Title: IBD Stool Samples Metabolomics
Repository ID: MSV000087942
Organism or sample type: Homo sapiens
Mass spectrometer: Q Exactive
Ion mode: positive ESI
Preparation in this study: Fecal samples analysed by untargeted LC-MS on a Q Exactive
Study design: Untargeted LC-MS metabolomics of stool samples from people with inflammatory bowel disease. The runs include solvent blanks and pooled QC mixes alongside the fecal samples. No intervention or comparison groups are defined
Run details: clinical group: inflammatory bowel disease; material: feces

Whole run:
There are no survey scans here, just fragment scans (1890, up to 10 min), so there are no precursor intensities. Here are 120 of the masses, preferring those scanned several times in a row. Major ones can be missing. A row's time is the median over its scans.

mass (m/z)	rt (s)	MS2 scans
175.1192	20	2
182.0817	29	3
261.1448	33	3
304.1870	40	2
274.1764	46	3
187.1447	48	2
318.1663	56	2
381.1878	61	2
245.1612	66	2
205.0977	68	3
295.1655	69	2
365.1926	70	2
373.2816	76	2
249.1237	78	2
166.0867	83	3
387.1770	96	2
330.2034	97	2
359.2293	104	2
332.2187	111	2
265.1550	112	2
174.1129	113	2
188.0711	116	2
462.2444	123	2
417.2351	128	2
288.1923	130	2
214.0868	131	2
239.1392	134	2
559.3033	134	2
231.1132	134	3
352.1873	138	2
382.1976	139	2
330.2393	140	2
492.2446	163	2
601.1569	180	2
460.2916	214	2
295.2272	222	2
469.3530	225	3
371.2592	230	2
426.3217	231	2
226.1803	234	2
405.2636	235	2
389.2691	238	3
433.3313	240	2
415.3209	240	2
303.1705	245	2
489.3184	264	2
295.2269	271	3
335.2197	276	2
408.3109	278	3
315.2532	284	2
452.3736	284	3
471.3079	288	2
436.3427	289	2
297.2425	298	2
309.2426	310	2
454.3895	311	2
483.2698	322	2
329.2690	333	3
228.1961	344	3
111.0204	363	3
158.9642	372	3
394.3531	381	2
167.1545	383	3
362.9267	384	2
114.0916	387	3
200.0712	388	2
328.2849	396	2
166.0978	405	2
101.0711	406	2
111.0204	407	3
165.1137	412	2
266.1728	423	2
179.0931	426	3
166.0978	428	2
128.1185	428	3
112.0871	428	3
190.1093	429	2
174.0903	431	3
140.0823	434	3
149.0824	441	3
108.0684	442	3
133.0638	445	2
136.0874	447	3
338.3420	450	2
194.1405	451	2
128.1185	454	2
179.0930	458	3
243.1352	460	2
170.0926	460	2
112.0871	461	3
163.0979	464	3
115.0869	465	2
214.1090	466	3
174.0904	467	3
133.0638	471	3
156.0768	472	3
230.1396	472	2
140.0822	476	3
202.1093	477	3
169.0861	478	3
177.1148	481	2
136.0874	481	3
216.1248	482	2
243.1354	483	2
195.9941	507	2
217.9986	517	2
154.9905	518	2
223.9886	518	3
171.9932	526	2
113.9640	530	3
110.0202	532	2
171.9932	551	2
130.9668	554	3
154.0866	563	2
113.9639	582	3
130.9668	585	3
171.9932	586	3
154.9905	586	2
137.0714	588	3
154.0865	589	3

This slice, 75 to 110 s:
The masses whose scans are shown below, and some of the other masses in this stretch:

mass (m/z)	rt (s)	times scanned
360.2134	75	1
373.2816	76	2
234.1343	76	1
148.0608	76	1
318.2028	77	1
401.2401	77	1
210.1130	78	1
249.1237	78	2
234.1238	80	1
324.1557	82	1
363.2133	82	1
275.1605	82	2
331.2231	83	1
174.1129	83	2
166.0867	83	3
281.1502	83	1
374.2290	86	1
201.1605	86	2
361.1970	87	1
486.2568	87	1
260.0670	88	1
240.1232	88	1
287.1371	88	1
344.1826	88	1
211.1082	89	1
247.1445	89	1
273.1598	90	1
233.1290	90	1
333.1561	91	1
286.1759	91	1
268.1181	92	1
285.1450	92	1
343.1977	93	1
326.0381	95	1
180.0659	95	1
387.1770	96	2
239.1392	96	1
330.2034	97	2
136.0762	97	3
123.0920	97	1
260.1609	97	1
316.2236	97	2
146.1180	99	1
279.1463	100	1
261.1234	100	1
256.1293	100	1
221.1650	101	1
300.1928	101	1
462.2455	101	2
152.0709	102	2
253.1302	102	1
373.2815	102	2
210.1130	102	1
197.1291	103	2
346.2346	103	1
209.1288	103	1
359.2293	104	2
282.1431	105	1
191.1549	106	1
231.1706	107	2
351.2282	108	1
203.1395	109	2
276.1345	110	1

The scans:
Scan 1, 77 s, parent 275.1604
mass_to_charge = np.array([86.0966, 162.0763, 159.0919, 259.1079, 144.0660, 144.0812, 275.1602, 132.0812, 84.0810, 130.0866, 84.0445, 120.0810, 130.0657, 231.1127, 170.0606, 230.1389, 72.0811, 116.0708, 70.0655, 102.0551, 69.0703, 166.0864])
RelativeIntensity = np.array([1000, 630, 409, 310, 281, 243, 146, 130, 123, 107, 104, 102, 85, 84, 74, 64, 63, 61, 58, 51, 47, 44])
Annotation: C12H23N2O5+; most likely C12H22N2O5 as [M+H]+. No structure assigned. (p = 0.99). Likely class: Carboxylic acids and derivatives.
Peak assignments:
69.0703 C5H9+
70.0655 C4H8N+
72.0811 C4H10N+
84.0445 C4H6NO+
84.0810 C5H10N+
86.0966 C5H12N+
102.0551 C4H8NO2+
116.0708 C5H10NO2+
120.0810 C8H10N+
130.0657 C9H8N+
130.0866 C6H12NO2+
132.0812 C9H10N+
144.0660 C6H10NO3+
144.0812 C10H10N+
159.0919 C10H11N2+
162.0763 C6H12NO4+
166.0864 C9H12NO2+
230.1389 C11H20NO4+
275.1602 C12H23N2O5+ (precursor)

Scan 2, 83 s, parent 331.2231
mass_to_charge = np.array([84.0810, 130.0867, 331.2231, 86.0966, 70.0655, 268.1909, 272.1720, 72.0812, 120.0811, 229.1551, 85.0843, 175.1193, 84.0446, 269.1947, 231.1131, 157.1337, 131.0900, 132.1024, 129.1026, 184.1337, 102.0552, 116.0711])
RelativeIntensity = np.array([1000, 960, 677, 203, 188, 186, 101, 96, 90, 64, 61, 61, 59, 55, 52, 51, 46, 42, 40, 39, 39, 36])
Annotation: C16H31N2O5+; most likely C16H30N2O5 as [M+H]+. No structure assigned. (p = 0.96). Likely class: Carboxylic acids and derivatives.
Peak assignments:
70.0655 C4H8N+
72.0812 C4H10N+
84.0446 C4H6NO+
84.0810 C5H10N+
86.0966 C5H12N+
120.0811 C8H10N+
130.0867 C6H12NO2+
132.1024 C6H14NO2+
157.1337 C8H17N2O+
229.1551 C11H21N2O3+
268.1909 C15H26NO3+
331.2231 C16H31N2O5+ (precursor)

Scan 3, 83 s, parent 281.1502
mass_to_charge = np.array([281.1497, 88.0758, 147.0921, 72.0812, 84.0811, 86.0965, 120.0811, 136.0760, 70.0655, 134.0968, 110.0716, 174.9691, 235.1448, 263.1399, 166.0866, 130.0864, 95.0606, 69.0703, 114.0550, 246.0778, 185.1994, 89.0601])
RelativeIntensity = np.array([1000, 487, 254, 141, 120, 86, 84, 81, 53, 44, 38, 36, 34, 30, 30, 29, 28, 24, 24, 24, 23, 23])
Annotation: C14H21N2O4+; most likely C14H20N2O4 as [M+H]+. No structure assigned. (p = 0.94). Likely class: Carboxylic acids and derivatives.
Ranked candidates for C14H20N2O4 [M+H]+:
CNC(C(=O)NC(Cc1ccccc1)C(=O)O)C(C)O (in silico): 0.13
other: 0.87
Peak assignments:
69.0703 C5H9+
70.0655 C4H8N+
72.0812 C4H10N+
84.0811 C5H10N+
86.0965 C5H12N+
88.0758 C4H10NO+
95.0606 C5H7N2+
114.0550 C5H8NO2+
120.0811 C8H10N+
130.0864 C6H12NO2+
134.0968 C9H12N+
136.0760 C8H10NO+
147.0921 C9H11N2+
166.0866 C9H12NO2+
235.1448 C13H19N2O2+
263.1399 C14H19N2O3+
281.1497 C14H21N2O4+ (precursor)

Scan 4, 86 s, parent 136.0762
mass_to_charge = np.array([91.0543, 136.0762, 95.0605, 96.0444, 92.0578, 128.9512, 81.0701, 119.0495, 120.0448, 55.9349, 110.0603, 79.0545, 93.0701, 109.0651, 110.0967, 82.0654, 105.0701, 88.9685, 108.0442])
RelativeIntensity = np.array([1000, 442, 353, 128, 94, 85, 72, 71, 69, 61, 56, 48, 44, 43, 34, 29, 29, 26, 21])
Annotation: Composition C8H10NO+; not identified further. (p = 1.00).
Peak assignments:
79.0545 C6H7+
81.0701 C6H9+
91.0543 C7H7+
93.0701 C7H9+
96.0444 C5H6NO+
109.0651 C7H9O+
110.0603 C6H8NO+
119.0495 C8H7O+
120.0448 C7H6NO+
136.0762 C8H10NO+ (precursor)

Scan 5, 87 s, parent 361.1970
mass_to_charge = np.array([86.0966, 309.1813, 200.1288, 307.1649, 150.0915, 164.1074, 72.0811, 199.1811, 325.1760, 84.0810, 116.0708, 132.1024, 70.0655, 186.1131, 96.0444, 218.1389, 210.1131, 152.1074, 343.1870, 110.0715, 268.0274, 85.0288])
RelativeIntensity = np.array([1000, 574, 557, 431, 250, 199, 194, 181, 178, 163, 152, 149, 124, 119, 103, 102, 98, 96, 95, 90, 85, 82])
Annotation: C16H29N2O7+; most likely C16H28N2O7 as [M+H]+. No structure assigned. (p = 0.78).
Peak assignments:
70.0655 C4H8N+
72.0811 C4H10N+
84.0810 C5H10N+
85.0288 C4H5O2+
86.0966 C5H12N+
96.0444 C5H6NO+
116.0708 C5H10NO2+
132.1024 C6H14NO2+
150.0915 C9H12NO+
152.1074 C9H14NO+
164.1074 C10H14NO+
186.1131 C9H16NO3+
199.1811 C11H23N2O+
200.1288 C10H18NO3+
210.1131 C11H16NO3+
218.1389 C10H20NO4+
307.1649 C16H23N2O4+
325.1760 C16H25N2O5+
343.1870 C16H27N2O6+

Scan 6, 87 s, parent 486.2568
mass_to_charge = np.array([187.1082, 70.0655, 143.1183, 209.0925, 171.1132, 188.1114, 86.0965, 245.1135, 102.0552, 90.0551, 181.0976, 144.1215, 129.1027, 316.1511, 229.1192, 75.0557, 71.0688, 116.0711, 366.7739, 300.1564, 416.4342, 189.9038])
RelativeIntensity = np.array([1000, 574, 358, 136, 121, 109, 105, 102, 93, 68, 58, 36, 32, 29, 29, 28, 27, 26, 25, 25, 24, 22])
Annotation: Composition C21H36N5O8+; not identified further. (p = 0.99).
Peak assignments:
70.0655 C4H8N+
86.0965 C5H12N+
90.0551 C3H8NO2+
102.0552 C4H8NO2+
143.1183 C7H15N2O+
171.1132 C8H15N2O2+
181.0976 C9H13N2O2+
187.1082 C8H15N2O3+
209.0925 C10H13N2O3+
245.1135 C10H17N2O5+

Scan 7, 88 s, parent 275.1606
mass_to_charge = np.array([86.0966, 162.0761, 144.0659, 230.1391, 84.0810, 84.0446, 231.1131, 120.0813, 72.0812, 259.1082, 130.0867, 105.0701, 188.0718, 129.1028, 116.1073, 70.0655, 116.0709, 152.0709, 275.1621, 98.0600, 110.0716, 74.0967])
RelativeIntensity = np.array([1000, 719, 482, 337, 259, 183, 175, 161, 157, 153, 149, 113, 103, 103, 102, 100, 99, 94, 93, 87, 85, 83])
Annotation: C12H23N2O5+; most likely C12H22N2O5 as [M+H]+. No structure assigned. (p = 0.99). Likely class: Carboxylic acids and derivatives.
Ranked candidates for C12H22N2O5 [M+H]+:
2-[[(2S)-2-amino-4-methylpentanoyl]amino]hexanedioic acid, CC(C)CC(N)C(=O)NC(CCCC(=O)O)C(=O)O (in silico): 0.14
2-[[(2S)-2-amino-3-methylpentanoyl]amino]hexanedioic acid, CCC(C)C(N)C(=O)NC(CCCC(=O)O)C(=O)O (in silico): 0.04
other: 0.82
Peak assignments:
70.0655 C4H8N+
72.0812 C4H10N+
74.0967 C4H12N+
84.0446 C4H6NO+
84.0810 C5H10N+
86.0966 C5H12N+
98.0600 C5H8NO+
105.0701 C8H9+
116.0709 C5H10NO2+
116.1073 C6H14NO+
120.0813 C8H10N+
129.1028 C6H13N2O+
130.0867 C6H12NO2+
144.0659 C6H10NO3+
162.0761 C6H12NO4+
230.1391 C11H20NO4+
275.1621 C12H23N2O5+ (precursor)

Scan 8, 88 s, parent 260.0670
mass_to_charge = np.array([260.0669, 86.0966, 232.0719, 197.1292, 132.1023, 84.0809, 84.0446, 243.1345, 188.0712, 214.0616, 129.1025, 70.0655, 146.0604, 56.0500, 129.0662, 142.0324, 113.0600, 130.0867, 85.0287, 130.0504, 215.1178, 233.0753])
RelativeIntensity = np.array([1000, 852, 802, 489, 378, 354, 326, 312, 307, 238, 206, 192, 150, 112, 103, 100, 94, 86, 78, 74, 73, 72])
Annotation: Ion formula probably C12H10N3O4+. A better scan would help confirm this.

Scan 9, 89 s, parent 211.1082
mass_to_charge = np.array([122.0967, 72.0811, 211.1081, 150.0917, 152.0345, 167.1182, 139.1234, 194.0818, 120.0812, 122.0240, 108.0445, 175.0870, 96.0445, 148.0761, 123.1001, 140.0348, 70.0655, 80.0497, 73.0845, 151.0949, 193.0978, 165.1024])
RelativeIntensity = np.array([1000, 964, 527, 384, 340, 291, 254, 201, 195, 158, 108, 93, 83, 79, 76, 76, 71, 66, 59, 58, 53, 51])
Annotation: C10H15N2O3+; most likely C10H14N2O3 as [M+H]+. No structure assigned. (p = 0.91).
Ranked candidates for C10H14N2O3 [M+H]+:
NCCCCn1c(C=O)ccc1C(=O)O (in silico): 0.12
other: 0.88
Peak assignments:
70.0655 C4H8N+
72.0811 C4H10N+
80.0497 C5H6N+
96.0445 C5H6NO+
108.0445 C6H6NO+
120.0812 C8H10N+
122.0240 C6H4NO2+
122.0967 C8H12N+
139.1234 C8H15N2+
140.0348 C6H6NO3+
148.0761 C9H10NO+
150.0917 C9H12NO+
152.0345 C7H6NO3+
165.1024 C9H13N2O+
167.1182 C9H15N2O+
175.0870 C10H11N2O+
193.0978 C10H13N2O2+
194.0818 C10H12NO3+
211.1081 C10H15N2O3+ (precursor)

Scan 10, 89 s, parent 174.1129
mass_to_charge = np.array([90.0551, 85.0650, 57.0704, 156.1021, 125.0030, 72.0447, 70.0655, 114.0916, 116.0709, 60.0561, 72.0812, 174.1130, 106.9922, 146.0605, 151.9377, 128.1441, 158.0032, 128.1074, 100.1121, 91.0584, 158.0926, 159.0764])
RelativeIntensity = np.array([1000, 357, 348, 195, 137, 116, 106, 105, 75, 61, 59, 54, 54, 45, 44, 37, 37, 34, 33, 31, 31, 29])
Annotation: C8H16NO3+; most likely C8H15NO3 as [M+H]+. No structure assigned. (p = 0.97). Likely class: Carboxylic acids and derivatives.
Ranked candidates for C8H15NO3 [M+H]+:
isovalerylalanine, CC(C)CC(=O)NC(C)C(=O)O: 0.12
2-(pentanoylamino)propanoic acid, CCCCC(=O)NC(C)C(=O)O (in silico): 0.03
other: 0.85
Peak assignments:
57.0704 C4H9+
70.0655 C4H8N+
72.0447 C3H6NO+
72.0812 C4H10N+
85.0650 C5H9O+
90.0551 C3H8NO2+
114.0916 C6H12NO+
116.0709 C5H10NO2+
156.1021 C8H14NO2+
174.1130 C8H16NO3+ (precursor)

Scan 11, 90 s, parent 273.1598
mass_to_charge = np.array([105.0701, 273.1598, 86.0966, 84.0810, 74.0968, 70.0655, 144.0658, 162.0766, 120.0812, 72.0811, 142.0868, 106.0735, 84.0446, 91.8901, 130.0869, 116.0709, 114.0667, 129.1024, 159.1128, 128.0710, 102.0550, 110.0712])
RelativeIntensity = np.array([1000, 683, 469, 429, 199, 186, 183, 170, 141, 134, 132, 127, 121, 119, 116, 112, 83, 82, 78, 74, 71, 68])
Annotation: Ion formula probably C16H21N2O2+. (p = 0.57).
Peak assignments:
70.0655 C4H8N+
72.0811 C4H10N+
74.0968 C4H12N+
84.0446 C4H6NO+
84.0810 C5H10N+
86.0966 C5H12N+
102.0550 C4H8NO2+
105.0701 C8H9+
116.0709 C5H10NO2+
120.0812 C8H10N+
128.0710 C6H10NO2+
129.1024 C6H13N2O+
130.0869 C6H12NO2+
142.0868 C7H12NO2+
159.1128 C7H15N2O2+
273.1598 C16H21N2O2+ (precursor)

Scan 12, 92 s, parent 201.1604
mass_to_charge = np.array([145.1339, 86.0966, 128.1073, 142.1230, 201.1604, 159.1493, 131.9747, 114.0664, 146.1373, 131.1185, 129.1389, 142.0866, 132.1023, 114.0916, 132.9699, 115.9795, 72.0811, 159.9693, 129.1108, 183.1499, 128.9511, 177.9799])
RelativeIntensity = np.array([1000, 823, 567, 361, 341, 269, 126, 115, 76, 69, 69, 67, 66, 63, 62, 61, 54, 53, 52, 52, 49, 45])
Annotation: [M+H]+ of C10H20N2O2; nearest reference CCC(=O)NCCCCCNC(C)=O, or a close isomer.
Peak assignments:
72.0811 C4H10N+
86.0966 C5H12N+
114.0916 C6H12NO+
128.1073 C7H14NO+
131.1185 C6H15N2O+
142.1230 C8H16NO+
145.1339 C7H17N2O+
159.1493 C8H19N2O+
183.1499 C10H19N2O+
201.1604 C10H21N2O2+ (precursor)

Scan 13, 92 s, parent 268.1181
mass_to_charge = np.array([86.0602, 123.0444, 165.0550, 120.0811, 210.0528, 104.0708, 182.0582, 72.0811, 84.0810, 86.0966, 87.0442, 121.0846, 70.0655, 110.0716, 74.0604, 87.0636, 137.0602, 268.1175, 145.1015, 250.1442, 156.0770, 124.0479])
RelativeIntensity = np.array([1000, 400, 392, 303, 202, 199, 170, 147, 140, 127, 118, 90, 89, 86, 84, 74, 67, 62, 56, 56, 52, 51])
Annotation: C13H18NO5+; most likely C13H17NO5 as [M+H]+. No structure assigned. (p = 0.92). Likely class: Carboxylic acids and derivatives.
Ranked candidates for C13H17NO5 [M+H]+:
O=C(O)CCCNC(=O)CCc1ccc(O)c(O)c1 (in silico): 0.22
other: 0.78
Peak assignments:
70.0655 C4H8N+
72.0811 C4H10N+
74.0604 C3H8NO+
84.0810 C5H10N+
86.0602 C4H8NO+
86.0966 C5H12N+
87.0442 C4H7O2+
104.0708 C4H10NO2+
120.0811 C8H10N+
123.0444 C7H7O2+
137.0602 C8H9O2+
145.1015 C11H13+
165.0550 C9H9O3+
182.0582 C9H10O4+•
210.0528 C10H10O5+•
268.1175 C13H18NO5+ (precursor)

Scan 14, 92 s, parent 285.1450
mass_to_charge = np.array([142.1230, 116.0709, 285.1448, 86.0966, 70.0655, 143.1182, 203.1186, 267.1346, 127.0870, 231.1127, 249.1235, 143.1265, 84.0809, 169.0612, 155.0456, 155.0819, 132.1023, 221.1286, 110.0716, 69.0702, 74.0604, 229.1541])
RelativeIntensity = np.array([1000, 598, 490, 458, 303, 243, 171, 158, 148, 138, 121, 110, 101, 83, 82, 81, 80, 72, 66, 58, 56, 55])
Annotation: Ion formula probably C13H21N2O5+. (p = 0.82).
Peak assignments:
69.0702 C5H9+
70.0655 C4H8N+
74.0604 C3H8NO+
84.0809 C5H10N+
86.0966 C5H12N+
116.0709 C5H10NO2+
127.0870 C6H11N2O+
132.1023 C6H14NO2+
142.1230 C8H16NO+
143.1182 C7H15N2O+
155.0456 C6H7N2O3+
155.0819 C7H11N2O2+
169.0612 C7H9N2O3+
203.1186 C12H15N2O+
221.1286 C12H17N2O2+
231.1127 C13H15N2O2+
249.1235 C13H17N2O3+
267.1346 C13H19N2O4+
285.1448 C13H21N2O5+ (precursor)

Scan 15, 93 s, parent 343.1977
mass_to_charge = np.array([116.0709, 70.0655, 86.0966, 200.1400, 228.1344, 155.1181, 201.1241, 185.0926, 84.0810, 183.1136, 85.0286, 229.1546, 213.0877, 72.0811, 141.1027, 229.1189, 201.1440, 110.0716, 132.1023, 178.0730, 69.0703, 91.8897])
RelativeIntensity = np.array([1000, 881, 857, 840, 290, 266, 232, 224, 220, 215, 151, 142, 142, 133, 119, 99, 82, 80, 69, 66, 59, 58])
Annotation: C15H27N4O5+; most likely C15H26N4O5 as [M+H]+. No structure assigned. (p = 0.97). Likely class: Carboxylic acids and derivatives.
Ranked candidates for C15H26N4O5 [M+H]+:
Asn-Ile-Pro, CCC(C)C(NC(=O)C(N)CC(N)=O)C(=O)N1CCCC1C(=O)O: 0.12
Asn-Leu-Pro, CC(C)CC(NC(=O)C(N)CC(N)=O)C(=O)N1CCCC1C(=O)O: 0.06
other: 0.82
Peak assignments:
69.0703 C5H9+
70.0655 C4H8N+
72.0811 C4H10N+
84.0810 C5H10N+
85.0286 C4H5O2+
86.0966 C5H12N+
110.0716 C5H8N3+
116.0709 C5H10NO2+
132.1023 C6H14NO2+
141.1027 C7H13N2O+
155.1181 C8H15N2O+
183.1136 C9H15N2O2+
185.0926 C8H13N2O3+
200.1400 C9H18N3O2+
201.1241 C9H17N2O3+
213.0877 C9H13N2O4+
228.1344 C10H18N3O3+
229.1189 C10H17N2O4+
229.1546 C11H21N2O3+

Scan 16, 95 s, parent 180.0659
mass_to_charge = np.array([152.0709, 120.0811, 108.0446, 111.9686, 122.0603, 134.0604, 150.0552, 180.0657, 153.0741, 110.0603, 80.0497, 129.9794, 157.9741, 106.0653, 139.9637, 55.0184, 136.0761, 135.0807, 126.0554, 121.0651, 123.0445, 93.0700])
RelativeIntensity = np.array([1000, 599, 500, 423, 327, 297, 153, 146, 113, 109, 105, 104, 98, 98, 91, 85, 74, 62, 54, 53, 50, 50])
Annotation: Ion formula probably C9H10NO3+. (p = 0.77).
Ranked candidates for C9H9NO3 [M+H]+:
CC1C(=O)OCc2ccc(C=O)n21: 0.22
other: 0.78
Peak assignments:
55.0184 C3H3O+
80.0497 C5H6N+
93.0700 C7H9+
106.0653 C7H8N+
108.0446 C6H6NO+
110.0603 C6H8NO+
121.0651 C8H9O+
122.0603 C7H8NO+
123.0445 C7H7O2+
126.0554 C6H8NO2+
134.0604 C8H8NO+
136.0761 C8H10NO+
150.0552 C8H8NO2+
152.0709 C8H10NO2+
180.0657 C9H10NO3+ (precursor)

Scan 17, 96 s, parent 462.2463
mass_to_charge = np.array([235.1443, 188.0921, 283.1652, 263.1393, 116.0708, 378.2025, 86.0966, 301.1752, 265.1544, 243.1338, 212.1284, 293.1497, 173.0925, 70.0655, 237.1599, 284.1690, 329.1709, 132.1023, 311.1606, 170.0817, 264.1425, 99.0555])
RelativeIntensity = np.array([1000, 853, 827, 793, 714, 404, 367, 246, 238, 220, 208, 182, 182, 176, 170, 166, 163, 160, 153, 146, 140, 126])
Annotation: C20H36N3O9+; most likely C20H35N3O9 as [M+H]+. No structure assigned. (p = 0.85).
Ranked candidates for C20H35N3O9 [M+H]+:
CC(C)CC(NC(=O)C(C)NCC(=O)C(O)C(O)C(O)CO)C(=O)N1CCCC1C(=O)O (in silico): 0.07
CCC(C)C(NC(=O)C(C)NCC(=O)C(O)C(O)C(O)CO)C(=O)N1CCCC1C(=O)O (in silico): 0.05
other: 0.88
Peak assignments:
70.0655 C4H8N+
86.0966 C5H12N+
99.0555 C4H7N2O+
116.0708 C5H10NO2+
132.1023 C6H14NO2+
170.0817 C8H12NO3+
173.0925 C7H13N2O3+
188.0921 C8H14NO4+
212.1284 C11H18NO3+
235.1443 C13H19N2O2+
237.1599 C13H21N2O2+
243.1338 C11H19N2O4+
265.1544 C14H21N2O3+
283.1652 C14H23N2O4+
311.1606 C15H23N2O5+
329.1709 C15H25N2O6+
378.2025 C19H28N3O5+

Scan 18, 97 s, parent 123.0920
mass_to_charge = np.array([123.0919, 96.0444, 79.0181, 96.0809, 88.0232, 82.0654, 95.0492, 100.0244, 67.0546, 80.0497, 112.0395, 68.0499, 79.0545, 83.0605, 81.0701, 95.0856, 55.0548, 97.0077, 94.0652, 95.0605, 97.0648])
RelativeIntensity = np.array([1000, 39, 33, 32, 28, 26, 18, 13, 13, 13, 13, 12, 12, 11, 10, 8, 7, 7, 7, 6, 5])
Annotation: Ion formula probably C7H11N2+. The call may need more than this one scan.

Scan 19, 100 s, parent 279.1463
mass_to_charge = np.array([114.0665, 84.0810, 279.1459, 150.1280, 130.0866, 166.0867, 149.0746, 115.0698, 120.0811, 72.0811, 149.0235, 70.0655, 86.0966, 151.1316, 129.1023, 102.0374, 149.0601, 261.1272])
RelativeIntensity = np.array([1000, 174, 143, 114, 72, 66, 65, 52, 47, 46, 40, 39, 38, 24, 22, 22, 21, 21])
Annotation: Ion formula probably C13H19N4O3+. (p = 0.69).
Peak assignments:
72.0811 C4H10N+
84.0810 C5H10N+
114.0665 C4H8N3O+
120.0811 C8H10N+
130.0866 C6H12NO2+
149.0235 C8H5O3+
150.1280 C10H16N+
166.0867 C9H12NO2+
279.1459 C13H19N4O3+ (precursor)

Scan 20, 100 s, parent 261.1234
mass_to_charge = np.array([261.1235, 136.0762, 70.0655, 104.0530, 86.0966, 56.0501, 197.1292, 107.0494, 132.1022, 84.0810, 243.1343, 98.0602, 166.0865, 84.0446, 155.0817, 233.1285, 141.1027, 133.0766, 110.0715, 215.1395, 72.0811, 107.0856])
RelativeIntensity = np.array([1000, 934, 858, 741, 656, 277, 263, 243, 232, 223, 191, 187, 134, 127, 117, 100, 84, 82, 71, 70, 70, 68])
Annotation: cyclo(tyrosyl-prolyl), O=C1NC(Cc2ccc(O)cc2)C(=O)N2CCCC12 or a close isomer (C14H16N2O3, [M+H]+). (p = 1.00). Likely class: Carboxylic acids and derivatives.
Peak assignments:
56.0501 C3H6N+
70.0655 C4H8N+
72.0811 C4H10N+
84.0446 C4H6NO+
84.0810 C5H10N+
86.0966 C5H12N+
98.0602 C5H8NO+
107.0494 C7H7O+
107.0856 C8H11+
133.0766 C8H9N2+
136.0762 C8H10NO+
141.1027 C7H13N2O+
155.0817 C7H11N2O2+
166.0865 C9H12NO2+
233.1285 C13H17N2O2+
261.1235 C14H17N2O3+ (precursor)

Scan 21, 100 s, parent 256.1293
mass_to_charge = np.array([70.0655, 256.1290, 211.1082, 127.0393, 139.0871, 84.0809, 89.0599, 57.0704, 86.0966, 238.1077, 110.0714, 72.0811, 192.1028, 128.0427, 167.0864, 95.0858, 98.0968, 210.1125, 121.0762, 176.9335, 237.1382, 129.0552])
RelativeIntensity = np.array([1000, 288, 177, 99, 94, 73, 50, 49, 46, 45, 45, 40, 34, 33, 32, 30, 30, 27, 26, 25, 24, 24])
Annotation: Composition C11H18N3O4+; not identified further. (p = 0.90).
Peak assignments:
57.0704 C4H9+
70.0655 C4H8N+
84.0809 C5H10N+
86.0966 C5H12N+
89.0599 C4H9O2+
110.0714 C5H8N3+
127.0393 C6H7O3+
139.0871 C7H11N2O+
211.1082 C10H15N2O3+
256.1290 C11H18N3O4+ (precursor)

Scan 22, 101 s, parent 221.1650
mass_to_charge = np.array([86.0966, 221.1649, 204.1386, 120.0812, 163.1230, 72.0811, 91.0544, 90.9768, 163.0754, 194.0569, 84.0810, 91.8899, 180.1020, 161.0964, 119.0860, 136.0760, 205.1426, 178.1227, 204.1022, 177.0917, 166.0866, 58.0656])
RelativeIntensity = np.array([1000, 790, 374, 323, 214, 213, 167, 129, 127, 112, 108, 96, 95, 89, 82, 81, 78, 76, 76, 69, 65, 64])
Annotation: C13H21N2O+; most likely C13H20N2O as [M+H]+. No structure assigned. (p = 0.84).
Ranked candidates for C13H20N2O [M+H]+:
prilocaine, CCCNC(C)C(=O)Nc1ccccc1C: 0.17
N-(5-aminopentyl)-2-phenylacetamide, NCCCCCNC(=O)Cc1ccccc1 (in silico): 0.05
other: 0.78
Peak assignments:
58.0656 C3H8N+
72.0811 C4H10N+
84.0810 C5H10N+
86.0966 C5H12N+
91.0544 C7H7+
119.0860 C9H11+
120.0812 C8H10N+
136.0760 C8H10NO+
161.0964 C11H13O+
163.1230 C10H15N2+
178.1227 C11H16NO+
204.1386 C13H18NO+
221.1649 C13H21N2O+ (precursor)

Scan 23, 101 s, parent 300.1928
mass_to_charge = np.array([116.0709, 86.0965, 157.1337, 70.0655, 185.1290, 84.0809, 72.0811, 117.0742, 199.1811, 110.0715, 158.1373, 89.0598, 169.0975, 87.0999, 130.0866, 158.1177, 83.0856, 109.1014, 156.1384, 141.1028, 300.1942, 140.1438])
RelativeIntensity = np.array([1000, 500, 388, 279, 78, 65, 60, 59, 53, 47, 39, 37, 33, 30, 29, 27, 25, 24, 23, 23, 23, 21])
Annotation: C14H26N3O4+; most likely C14H25N3O4 as [M+H]+. No structure assigned. (p = 0.97). Likely class: Carboxylic acids and derivatives.
Ranked candidates for C14H25N3O4 [M+H]+:
Ala-Ile-Pro, CCC(C)C(NC(=O)C(C)N)C(=O)N1CCCC1C(=O)O: 0.11
Ala-Leu-Pro, CC(C)CC(NC(=O)C(C)N)C(=O)N1CCCC1C(=O)O: 0.09
other: 0.80
Peak assignments:
70.0655 C4H8N+
72.0811 C4H10N+
84.0809 C5H10N+
86.0965 C5H12N+
110.0715 C5H8N3+
116.0709 C5H10NO2+
157.1337 C8H17N2O+
185.1290 C9H17N2O2+
199.1811 C11H23N2O+
300.1942 C14H26N3O4+ (precursor)

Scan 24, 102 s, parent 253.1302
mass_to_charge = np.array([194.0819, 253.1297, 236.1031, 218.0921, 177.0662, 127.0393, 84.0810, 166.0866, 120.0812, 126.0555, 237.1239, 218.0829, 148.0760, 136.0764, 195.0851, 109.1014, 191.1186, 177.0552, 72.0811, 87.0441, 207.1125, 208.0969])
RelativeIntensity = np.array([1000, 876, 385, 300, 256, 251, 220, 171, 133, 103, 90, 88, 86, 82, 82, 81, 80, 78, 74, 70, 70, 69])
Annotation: Neutral losses: NH3 to 236.1031. Tentative formulas, best first: C11H17N4O3+ 0.89. Top candidate: [M+H]+ of C11H16N4O3. Under C11H17N4O3+: peaks explained: 236.1031 C11H14N3O3+, 218.0921 C11H12N3O2+, 194.0819 C10H12NO3+, 177.0662 C9H9N2O2+, 166.0866 C9H12NO2+, 148.0760 C9H10NO+, 136.0764 C8H10NO+, 127.0393 C6H7O3+, 126.0555 C6H8NO2+, 120.0812 C8H10N+, 109.1014 C8H13+, 87.0441 C4H7O2+, 84.0810 C5H10N+, 72.0811 C4H10N+. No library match.

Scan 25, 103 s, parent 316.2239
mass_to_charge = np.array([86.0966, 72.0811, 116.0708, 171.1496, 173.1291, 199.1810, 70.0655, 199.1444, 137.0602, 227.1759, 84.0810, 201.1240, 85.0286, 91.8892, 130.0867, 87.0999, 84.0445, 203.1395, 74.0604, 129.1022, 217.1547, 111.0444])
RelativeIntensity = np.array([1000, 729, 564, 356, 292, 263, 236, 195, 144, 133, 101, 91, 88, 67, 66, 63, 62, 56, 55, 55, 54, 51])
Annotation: C15H30N3O4+; most likely C15H29N3O4 as [M+H]+. No structure assigned. (p = 0.95).
Peak assignments:
70.0655 C4H8N+
72.0811 C4H10N+
74.0604 C3H8NO+
84.0445 C4H6NO+
84.0810 C5H10N+
85.0286 C4H5O2+
86.0966 C5H12N+
111.0444 C6H7O2+
116.0708 C5H10NO2+
129.1022 C6H13N2O+
130.0867 C6H12NO2+
137.0602 C8H9O2+
171.1496 C9H19N2O+
173.1291 C8H17N2O2+
199.1444 C10H19N2O2+
199.1810 C11H23N2O+
201.1240 C9H17N2O3+
203.1395 C9H19N2O3+
217.1547 C10H21N2O3+
227.1759 C12H23N2O2+

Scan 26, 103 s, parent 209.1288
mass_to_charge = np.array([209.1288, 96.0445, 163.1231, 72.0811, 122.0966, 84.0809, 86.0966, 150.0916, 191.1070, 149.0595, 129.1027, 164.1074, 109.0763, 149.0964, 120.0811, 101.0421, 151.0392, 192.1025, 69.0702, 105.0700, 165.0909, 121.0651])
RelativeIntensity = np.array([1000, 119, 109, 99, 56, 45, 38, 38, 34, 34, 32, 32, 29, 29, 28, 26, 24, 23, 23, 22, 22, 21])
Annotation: Ion formula probably C11H17N2O2+. (p = 0.82).
Peak assignments:
69.0702 C5H9+
72.0811 C4H10N+
84.0809 C5H10N+
86.0966 C5H12N+
96.0445 C5H6NO+
105.0700 C8H9+
109.0763 C6H9N2+
120.0811 C8H10N+
121.0651 C8H9O+
122.0966 C8H12N+
129.1027 C6H13N2O+
149.0595 C9H9O2+
149.0964 C10H13O+
150.0916 C9H12NO+
163.1231 C10H15N2+
164.1074 C10H14NO+
165.0909 C10H13O2+
192.1025 C11H14NO2+
209.1288 C11H17N2O2+ (precursor)

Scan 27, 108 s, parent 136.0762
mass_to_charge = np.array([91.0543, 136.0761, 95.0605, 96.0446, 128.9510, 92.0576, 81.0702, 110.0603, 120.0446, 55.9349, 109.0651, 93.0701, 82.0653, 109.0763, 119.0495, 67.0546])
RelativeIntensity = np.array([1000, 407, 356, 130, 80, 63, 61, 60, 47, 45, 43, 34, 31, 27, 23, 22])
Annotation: Composition C8H10NO+; not identified further. (p = 1.00).
Peak assignments:
81.0702 C6H9+
91.0543 C7H7+
96.0446 C5H6NO+
109.0651 C7H9O+
110.0603 C6H8NO+
120.0446 C7H6NO+
136.0761 C8H10NO+ (precursor)

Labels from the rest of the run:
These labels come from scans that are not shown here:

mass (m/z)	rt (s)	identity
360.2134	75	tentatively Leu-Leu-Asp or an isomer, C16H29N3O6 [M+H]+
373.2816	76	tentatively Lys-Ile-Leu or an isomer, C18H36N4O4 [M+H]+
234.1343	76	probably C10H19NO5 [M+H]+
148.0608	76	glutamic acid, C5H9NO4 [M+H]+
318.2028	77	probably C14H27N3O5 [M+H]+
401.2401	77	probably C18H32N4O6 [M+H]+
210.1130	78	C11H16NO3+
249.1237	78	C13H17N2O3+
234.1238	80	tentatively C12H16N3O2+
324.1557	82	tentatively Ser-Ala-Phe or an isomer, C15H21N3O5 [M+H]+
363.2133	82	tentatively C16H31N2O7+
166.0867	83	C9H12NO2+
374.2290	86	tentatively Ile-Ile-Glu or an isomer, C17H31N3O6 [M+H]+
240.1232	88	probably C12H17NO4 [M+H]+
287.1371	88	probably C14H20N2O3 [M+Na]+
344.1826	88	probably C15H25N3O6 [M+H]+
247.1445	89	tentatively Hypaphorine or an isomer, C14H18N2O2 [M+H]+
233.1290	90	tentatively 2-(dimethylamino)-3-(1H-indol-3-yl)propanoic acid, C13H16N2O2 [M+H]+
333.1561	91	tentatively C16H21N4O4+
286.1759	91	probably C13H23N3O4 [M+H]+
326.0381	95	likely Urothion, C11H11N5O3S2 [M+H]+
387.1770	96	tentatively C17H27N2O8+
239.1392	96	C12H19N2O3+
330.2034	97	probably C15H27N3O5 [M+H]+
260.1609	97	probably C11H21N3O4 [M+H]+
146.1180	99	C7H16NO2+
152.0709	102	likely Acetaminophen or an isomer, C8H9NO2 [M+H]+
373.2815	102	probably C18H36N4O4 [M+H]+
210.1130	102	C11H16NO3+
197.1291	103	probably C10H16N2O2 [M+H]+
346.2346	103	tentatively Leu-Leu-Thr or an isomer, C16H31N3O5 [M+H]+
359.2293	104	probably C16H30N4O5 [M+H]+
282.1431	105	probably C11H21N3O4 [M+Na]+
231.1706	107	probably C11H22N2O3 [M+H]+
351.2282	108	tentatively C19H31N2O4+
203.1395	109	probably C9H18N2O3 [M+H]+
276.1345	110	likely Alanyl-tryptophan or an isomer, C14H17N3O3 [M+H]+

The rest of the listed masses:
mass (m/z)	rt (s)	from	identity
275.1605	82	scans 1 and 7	probably C12H22N2O5 [M+H]+
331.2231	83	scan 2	probably C16H30N2O5 [M+H]+
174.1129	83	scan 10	probably C8H15NO3 [M+H]+
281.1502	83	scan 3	probably C14H20N2O4 [M+H]+
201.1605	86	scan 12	tentatively CCC(=O)NCCCCCNC(C)=O or an isomer, C10H20N2O2 [M+H]+
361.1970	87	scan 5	probably C16H28N2O7 [M+H]+
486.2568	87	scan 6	C21H36N5O8+
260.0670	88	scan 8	tentatively C12H10N3O4+
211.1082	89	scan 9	probably C10H14N2O3 [M+H]+
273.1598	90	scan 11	tentatively C16H21N2O2+
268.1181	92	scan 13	probably C13H17NO5 [M+H]+
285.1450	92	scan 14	tentatively C13H21N2O5+
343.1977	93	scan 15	probably C15H26N4O5 [M+H]+
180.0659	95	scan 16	tentatively C9H10NO3+
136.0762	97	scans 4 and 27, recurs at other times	C8H10NO+ (perhaps background, or a peak's tail)
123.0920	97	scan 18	tentatively C7H11N2+
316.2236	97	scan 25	probably C15H29N3O4 [M+H]+
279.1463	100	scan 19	tentatively C13H19N4O3+
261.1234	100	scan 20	cyclo(tyrosyl-prolyl) or an isomer, C14H16N2O3 [M+H]+
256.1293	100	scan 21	C11H18N3O4+
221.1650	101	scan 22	probably C13H20N2O [M+H]+
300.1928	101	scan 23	probably C14H25N3O4 [M+H]+
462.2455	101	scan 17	probably C20H35N3O9 [M+H]+
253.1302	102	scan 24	unknown
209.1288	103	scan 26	tentatively C11H17N2O2+
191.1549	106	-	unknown